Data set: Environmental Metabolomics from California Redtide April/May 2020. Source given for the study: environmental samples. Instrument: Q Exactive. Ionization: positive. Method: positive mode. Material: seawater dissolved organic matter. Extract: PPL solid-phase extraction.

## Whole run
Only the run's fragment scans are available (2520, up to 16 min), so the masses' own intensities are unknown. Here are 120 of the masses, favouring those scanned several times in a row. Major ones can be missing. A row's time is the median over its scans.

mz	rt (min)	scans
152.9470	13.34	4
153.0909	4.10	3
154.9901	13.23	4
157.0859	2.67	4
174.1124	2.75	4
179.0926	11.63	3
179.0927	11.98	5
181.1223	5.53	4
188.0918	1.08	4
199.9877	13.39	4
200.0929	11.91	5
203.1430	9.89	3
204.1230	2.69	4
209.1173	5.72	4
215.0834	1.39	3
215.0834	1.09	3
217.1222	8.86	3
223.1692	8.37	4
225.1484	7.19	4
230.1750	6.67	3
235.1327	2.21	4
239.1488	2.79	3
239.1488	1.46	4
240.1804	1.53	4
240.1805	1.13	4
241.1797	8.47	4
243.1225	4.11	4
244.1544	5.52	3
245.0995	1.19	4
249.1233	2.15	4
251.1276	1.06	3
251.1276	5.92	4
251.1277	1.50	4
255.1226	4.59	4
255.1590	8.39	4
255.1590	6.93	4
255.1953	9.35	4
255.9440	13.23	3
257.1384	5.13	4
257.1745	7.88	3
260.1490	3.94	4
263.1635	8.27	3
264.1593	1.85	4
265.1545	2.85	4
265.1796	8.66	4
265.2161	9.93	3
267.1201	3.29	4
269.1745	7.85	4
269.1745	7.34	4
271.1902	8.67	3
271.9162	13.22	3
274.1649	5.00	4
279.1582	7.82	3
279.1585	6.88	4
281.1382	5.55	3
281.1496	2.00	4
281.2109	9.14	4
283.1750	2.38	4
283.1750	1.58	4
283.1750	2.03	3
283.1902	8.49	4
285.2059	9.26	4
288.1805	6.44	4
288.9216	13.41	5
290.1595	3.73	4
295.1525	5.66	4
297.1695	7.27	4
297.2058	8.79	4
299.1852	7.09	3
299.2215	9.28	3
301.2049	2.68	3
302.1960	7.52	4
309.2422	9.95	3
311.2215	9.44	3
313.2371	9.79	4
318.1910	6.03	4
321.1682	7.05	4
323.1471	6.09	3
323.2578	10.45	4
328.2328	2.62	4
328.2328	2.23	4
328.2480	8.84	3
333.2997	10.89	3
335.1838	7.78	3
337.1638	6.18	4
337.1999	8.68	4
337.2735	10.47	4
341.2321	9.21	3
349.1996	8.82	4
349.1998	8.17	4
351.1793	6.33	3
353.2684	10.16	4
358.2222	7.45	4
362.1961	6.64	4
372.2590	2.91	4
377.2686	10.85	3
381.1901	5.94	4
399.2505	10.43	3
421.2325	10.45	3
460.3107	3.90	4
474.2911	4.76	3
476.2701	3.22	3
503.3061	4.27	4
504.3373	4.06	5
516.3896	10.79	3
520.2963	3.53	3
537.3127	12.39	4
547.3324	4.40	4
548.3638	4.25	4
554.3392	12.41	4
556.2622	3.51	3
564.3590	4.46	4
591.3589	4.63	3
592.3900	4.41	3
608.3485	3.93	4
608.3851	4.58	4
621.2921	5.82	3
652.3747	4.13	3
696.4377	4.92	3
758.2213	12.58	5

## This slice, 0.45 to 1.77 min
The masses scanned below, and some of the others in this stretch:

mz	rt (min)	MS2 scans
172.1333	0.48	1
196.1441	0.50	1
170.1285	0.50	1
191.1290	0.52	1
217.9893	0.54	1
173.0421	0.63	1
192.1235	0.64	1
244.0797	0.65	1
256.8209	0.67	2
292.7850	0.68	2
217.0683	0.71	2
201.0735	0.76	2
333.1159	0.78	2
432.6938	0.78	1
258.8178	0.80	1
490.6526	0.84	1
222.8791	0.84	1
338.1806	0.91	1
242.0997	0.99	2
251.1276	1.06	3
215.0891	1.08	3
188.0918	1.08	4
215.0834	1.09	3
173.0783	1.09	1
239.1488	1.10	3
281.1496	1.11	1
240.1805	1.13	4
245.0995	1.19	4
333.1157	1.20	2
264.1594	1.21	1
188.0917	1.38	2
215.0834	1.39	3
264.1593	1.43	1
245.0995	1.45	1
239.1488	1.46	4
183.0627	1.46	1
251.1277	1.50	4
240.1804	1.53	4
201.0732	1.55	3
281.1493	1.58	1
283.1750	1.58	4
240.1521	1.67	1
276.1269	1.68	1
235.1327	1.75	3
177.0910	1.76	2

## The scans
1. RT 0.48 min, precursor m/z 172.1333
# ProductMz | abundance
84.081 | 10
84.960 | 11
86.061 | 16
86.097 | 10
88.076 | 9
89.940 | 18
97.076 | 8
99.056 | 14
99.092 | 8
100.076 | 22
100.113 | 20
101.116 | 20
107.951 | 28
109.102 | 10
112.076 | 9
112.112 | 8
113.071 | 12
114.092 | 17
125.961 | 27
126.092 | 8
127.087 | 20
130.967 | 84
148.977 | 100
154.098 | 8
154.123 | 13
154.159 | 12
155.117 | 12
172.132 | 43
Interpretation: Ion formula probably C9H18NO2+. Some main peaks are unassigned, so the spectrum may be mixed.

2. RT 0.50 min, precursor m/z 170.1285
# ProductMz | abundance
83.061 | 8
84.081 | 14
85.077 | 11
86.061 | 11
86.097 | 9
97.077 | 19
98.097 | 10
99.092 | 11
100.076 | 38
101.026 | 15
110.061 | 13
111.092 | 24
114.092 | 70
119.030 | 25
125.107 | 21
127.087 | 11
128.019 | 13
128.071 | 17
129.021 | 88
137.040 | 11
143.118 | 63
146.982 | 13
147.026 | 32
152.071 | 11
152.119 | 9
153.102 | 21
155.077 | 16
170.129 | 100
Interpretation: C8H16N3O+; most likely C8H15N3O as [M+H]+. No structure assigned.
Assigned peaks: m/z 170.129 C8H16N3O+ precursor; m/z 153.102 C8H13N2O+; m/z 152.119 C8H14N3+; m/z 143.118 C7H15N2O+; m/z 127.087 C6H11N2O+; m/z 125.107 C7H13N2+; m/z 114.092 C6H12NO+; m/z 111.092 C6H11N2+; m/z 110.061 C6H8NO+; m/z 100.076 C5H10NO+; m/z 99.092 C5H11N2+; m/z 98.097 C6H12N+; m/z 97.077 C5H9N2+; m/z 86.097 C5H12N+; m/z 86.061 C4H8NO+; m/z 85.077 C4H9N2+; m/z 84.081 C5H10N+; m/z 83.061 C4H7N2+

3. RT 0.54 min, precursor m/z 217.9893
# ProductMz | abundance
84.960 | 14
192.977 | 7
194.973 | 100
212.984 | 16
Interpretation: Likely inorganic or metal-containing ion.

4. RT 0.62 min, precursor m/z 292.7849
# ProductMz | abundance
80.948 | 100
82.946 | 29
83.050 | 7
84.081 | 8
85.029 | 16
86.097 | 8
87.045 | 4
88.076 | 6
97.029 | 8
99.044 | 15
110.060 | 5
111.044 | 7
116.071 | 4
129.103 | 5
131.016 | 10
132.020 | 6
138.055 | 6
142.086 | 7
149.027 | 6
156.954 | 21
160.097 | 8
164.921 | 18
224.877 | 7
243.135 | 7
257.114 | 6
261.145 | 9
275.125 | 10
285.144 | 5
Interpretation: Likely inorganic or metal-containing ion. A better scan would help confirm this.

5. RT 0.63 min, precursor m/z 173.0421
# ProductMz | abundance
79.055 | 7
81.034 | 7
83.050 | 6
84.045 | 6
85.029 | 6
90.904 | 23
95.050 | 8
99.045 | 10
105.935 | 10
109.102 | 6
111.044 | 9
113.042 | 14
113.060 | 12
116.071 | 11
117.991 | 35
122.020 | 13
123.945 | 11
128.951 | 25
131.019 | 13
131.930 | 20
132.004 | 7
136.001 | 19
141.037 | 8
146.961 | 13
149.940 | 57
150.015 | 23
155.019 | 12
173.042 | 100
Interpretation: No annotation.

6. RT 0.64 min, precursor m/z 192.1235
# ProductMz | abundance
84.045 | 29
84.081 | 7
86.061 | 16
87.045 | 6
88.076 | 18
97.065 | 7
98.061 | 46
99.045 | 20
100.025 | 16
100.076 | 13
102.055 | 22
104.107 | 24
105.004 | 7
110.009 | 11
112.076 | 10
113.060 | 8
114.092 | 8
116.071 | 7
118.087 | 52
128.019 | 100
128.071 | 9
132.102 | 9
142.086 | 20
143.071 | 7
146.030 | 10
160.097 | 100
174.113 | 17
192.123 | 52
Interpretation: C8H18NO4+; most likely C8H17NO4 as [M+H]+. No structure assigned.
Assigned peaks: m/z 192.123 C8H18NO4+ precursor; m/z 174.113 C8H16NO3+; m/z 160.097 C7H14NO3+; m/z 143.071 C7H11O3+; m/z 142.086 C7H12NO2+; m/z 132.102 C6H14NO2+; m/z 128.071 C6H10NO2+; m/z 118.087 C5H12NO2+; m/z 116.071 C5H10NO2+; m/z 114.092 C6H12NO+; m/z 113.060 C6H9O2+; m/z 112.076 C6H10NO+; m/z 104.107 C5H14NO+; m/z 102.055 C4H8NO2+; m/z 100.076 C5H10NO+; m/z 99.045 C5H7O2+; m/z 98.061 C5H8NO+; m/z 97.065 C6H9O+; m/z 88.076 C4H10NO+; m/z 87.045 C4H7O2+; m/z 86.061 C4H8NO+; m/z 84.081 C5H10N+; m/z 84.045 C4H6NO+

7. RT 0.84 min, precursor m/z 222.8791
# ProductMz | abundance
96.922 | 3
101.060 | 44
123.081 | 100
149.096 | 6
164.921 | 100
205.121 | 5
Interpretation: No confident match or formula.

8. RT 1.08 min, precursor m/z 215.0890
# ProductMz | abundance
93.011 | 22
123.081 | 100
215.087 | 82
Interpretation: Candidate ion formulas, none certain: C8H16NaO5+, score 0.13.

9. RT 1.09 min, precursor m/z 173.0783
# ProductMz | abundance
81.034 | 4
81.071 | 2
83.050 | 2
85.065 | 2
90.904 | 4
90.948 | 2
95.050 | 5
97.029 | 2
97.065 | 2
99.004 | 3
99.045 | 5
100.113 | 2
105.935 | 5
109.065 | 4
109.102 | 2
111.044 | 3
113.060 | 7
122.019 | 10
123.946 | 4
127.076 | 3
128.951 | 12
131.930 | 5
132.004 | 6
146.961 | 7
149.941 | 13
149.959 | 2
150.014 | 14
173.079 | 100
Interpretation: Ion formula probably C6H14NaO4+. A better scan would help confirm this.

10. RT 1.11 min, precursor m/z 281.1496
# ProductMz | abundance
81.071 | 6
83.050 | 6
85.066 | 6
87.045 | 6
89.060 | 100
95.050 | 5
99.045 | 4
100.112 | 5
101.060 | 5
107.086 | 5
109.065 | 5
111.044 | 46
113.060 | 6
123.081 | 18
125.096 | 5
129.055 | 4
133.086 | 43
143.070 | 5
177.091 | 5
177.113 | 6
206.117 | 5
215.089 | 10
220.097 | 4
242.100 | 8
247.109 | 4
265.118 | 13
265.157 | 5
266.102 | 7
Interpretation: C14H21N2O4+; most likely C14H20N2O4 as [M+H]+. No structure assigned. Likely class: Carboxylic acids and derivatives. A better scan would help confirm this.
Assigned peaks: m/z 265.118 C13H17N2O4+; m/z 247.109 C13H15N2O3+; m/z 220.097 C12H14NO3+; m/z 177.091 C11H13O2+; m/z 143.070 C7H11O3+; m/z 129.055 C6H9O3+; m/z 125.096 C8H13O+; m/z 113.060 C6H9O2+; m/z 111.044 C6H7O2+; m/z 109.065 C7H9O+; m/z 107.086 C8H11+; m/z 101.060 C5H9O2+; m/z 100.112 C6H14N+; m/z 99.045 C5H7O2+; m/z 95.050 C6H7O+; m/z 87.045 C4H7O2+; m/z 85.066 C5H9O+; m/z 83.050 C5H7O+; m/z 81.071 C6H9+
Possible structures for C14H20N2O4 [M+H]+ (probability): 23% 2-(5-aminopentanoylamino)-3-(4-hydroxyphenyl)propanoic acid, NCCCCC(=O)NC(Cc1ccc(O)cc1)C(=O)O; 4% Val-Tyr, CC(C)C(N)C(=O)NC(Cc1ccc(O)cc1)C(=O)O; 73% other

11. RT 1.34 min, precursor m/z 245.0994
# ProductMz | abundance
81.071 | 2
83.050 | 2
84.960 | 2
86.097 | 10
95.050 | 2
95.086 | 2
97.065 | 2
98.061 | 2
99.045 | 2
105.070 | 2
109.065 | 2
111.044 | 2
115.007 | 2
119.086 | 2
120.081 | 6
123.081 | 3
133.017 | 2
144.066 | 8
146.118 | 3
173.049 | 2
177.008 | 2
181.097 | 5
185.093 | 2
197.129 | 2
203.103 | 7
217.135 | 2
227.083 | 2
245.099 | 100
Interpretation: Fragments with one fitting formula: 120.081 C8H10N+, 119.086 C9H11+, 109.065 C7H9O+, 105.070 C8H9+, 98.061 C5H8NO+, 95.086 C7H11+, 95.050 C6H7O+, 83.050 C5H7O+, 81.071 C6H9+. Commonly read as 120.081 (phenylalanine immonium), though other structures fit.

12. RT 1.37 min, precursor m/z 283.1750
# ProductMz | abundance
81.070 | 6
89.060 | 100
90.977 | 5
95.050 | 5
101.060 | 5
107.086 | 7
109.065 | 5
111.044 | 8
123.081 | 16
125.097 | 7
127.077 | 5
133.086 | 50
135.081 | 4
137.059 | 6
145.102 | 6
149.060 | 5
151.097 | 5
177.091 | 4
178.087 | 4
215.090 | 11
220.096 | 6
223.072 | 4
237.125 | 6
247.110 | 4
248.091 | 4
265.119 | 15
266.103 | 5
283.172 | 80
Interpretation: Candidate ion formulas, none certain: C12H27O7+, score 0.62. The first would be C12H26O7 as [M+H]+. Under C12H27O7+: assigned ions: 151.097 C6H15O4+, 149.060 C9H9O2+, 145.102 C11H13+, 137.059 C8H9O2+, 127.077 C7H11O2+, 125.097 C8H13O+, 111.044 C6H7O2+, 109.065 C7H9O+, 107.086 C8H11+, 101.060 C5H9O2+, 95.050 C6H7O+, 89.060 C4H9O2+, 81.070 C6H9+.

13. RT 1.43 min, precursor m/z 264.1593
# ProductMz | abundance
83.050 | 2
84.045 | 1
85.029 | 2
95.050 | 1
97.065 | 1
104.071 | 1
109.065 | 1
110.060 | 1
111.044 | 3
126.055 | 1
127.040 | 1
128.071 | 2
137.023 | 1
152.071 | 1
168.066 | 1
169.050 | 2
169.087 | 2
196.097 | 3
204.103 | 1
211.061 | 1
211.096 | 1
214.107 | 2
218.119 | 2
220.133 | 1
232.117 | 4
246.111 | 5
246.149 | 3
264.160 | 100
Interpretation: C15H22NO3+; most likely C15H21NO3 as [M+H]+. No structure assigned.
Assigned peaks: m/z 264.160 C15H22NO3+ precursor; m/z 246.149 C15H20NO2+; m/z 218.119 C13H16NO2+; m/z 204.103 C12H14NO2+; m/z 196.097 C10H14NO3+; m/z 169.087 C9H13O3+; m/z 168.066 C8H10NO3+; m/z 152.071 C8H10NO2+; m/z 137.023 C7H5O3+; m/z 128.071 C6H10NO2+; m/z 127.040 C6H7O3+; m/z 126.055 C6H8NO2+; m/z 111.044 C6H7O2+; m/z 110.060 C6H8NO+; m/z 109.065 C7H9O+; m/z 104.071 C4H10NO2+; m/z 97.065 C6H9O+; m/z 95.050 C6H7O+; m/z 85.029 C4H5O2+; m/z 84.045 C4H6NO+; m/z 83.050 C5H7O+

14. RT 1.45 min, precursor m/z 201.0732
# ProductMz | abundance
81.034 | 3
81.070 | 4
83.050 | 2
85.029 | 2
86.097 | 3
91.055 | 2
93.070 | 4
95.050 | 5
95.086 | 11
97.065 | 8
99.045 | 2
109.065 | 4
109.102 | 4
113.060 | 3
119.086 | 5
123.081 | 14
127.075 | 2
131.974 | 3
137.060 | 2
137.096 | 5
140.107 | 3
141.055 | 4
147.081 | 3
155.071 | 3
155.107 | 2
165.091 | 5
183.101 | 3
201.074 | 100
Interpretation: Fragments with one fitting formula: 91.055 C7H7+. Commonly read as 91.055 (benzyl or tropylium), though other structures fit.

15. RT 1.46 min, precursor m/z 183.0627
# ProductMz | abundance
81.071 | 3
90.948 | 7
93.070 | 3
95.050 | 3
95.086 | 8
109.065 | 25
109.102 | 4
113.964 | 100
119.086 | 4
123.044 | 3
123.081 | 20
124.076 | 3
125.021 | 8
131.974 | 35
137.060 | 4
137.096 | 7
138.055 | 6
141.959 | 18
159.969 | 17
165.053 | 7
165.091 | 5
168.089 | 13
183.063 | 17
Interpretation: C7H12NaO4+; most likely C7H12O4 as [M+Na]+. No structure assigned. Some main peaks are unassigned, so the spectrum may be mixed.

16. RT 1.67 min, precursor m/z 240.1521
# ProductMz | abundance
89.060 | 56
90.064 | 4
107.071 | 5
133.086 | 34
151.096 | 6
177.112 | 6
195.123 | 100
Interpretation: [M+H]+ of C10H22O6, probably pentaethylene glycol, OCCOCCOCCOCCOCCO. Likely class: Organooxygen compounds. The selected precursor is its M+1 isotope peak.

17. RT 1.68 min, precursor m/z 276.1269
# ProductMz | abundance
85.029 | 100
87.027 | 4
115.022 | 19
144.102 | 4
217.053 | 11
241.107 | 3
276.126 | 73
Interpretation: Ion formula probably C12H22NO4S+.
Assigned peaks: m/z 276.126 C12H22NO4S+ precursor; m/z 217.053 C9H13O4S+; m/z 115.022 C5H7OS+; m/z 85.029 C4H5O2+

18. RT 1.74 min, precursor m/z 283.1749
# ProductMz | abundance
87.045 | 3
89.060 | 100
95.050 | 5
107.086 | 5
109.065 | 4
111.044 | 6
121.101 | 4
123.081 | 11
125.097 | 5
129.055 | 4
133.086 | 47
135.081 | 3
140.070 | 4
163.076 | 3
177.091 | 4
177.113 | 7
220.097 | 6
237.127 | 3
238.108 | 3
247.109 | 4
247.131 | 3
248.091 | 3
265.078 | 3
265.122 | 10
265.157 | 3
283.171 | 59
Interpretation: Candidate ion formulas, none certain: C12H27O7+, score 0.83. The first would be C12H26O7 as [M+H]+. Under C12H27O7+: fragments: 177.113 C8H17O4+, 125.097 C8H13O+, 111.044 C6H7O2+, 107.086 C8H11+, 95.050 C6H7O+, 89.060 C4H9O2+. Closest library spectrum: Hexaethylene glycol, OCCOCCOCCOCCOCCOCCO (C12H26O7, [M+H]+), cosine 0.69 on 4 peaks; too weak to name it.

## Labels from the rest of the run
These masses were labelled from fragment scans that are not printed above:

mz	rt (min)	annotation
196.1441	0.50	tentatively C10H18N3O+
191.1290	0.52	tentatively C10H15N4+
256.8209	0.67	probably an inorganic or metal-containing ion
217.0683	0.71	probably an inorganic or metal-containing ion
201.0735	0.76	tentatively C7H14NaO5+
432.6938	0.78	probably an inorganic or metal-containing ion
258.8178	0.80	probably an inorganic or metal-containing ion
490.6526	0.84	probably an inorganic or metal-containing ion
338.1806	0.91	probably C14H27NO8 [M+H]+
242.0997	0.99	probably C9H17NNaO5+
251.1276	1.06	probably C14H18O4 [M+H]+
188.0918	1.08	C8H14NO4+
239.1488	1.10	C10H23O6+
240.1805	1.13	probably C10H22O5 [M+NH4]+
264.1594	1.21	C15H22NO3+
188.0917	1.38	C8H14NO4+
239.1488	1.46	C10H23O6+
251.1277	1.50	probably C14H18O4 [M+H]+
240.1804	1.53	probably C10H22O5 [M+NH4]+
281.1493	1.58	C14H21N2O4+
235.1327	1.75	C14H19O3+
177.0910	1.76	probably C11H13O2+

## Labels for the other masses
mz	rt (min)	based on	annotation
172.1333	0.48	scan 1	tentatively C9H18NO2+ (the spectrum may be mixed)
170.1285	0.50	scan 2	probably C8H15N3O [M+H]+
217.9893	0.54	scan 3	probably an inorganic or metal-containing ion
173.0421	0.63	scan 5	unknown
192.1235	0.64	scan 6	probably C8H17NO4 [M+H]+
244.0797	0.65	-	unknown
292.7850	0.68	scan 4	probably an inorganic or metal-containing ion
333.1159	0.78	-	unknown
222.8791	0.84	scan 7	unknown
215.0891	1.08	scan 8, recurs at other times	unknown (perhaps background, or a peak's tail)
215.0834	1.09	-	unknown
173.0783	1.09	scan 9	tentatively C6H14NaO4+
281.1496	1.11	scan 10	probably C14H20N2O4 [M+H]+
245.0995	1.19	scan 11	unknown
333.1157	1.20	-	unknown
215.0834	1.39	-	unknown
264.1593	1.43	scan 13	probably C15H21NO3 [M+H]+
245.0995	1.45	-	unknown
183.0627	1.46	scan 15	probably C7H12O4 [M+Na]+ (the spectrum may be mixed)
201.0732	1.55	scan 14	unknown
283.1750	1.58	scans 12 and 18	unknown
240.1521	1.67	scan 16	perhaps an isotope peak of C10H23O6+
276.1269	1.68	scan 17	tentatively C12H22NO4S+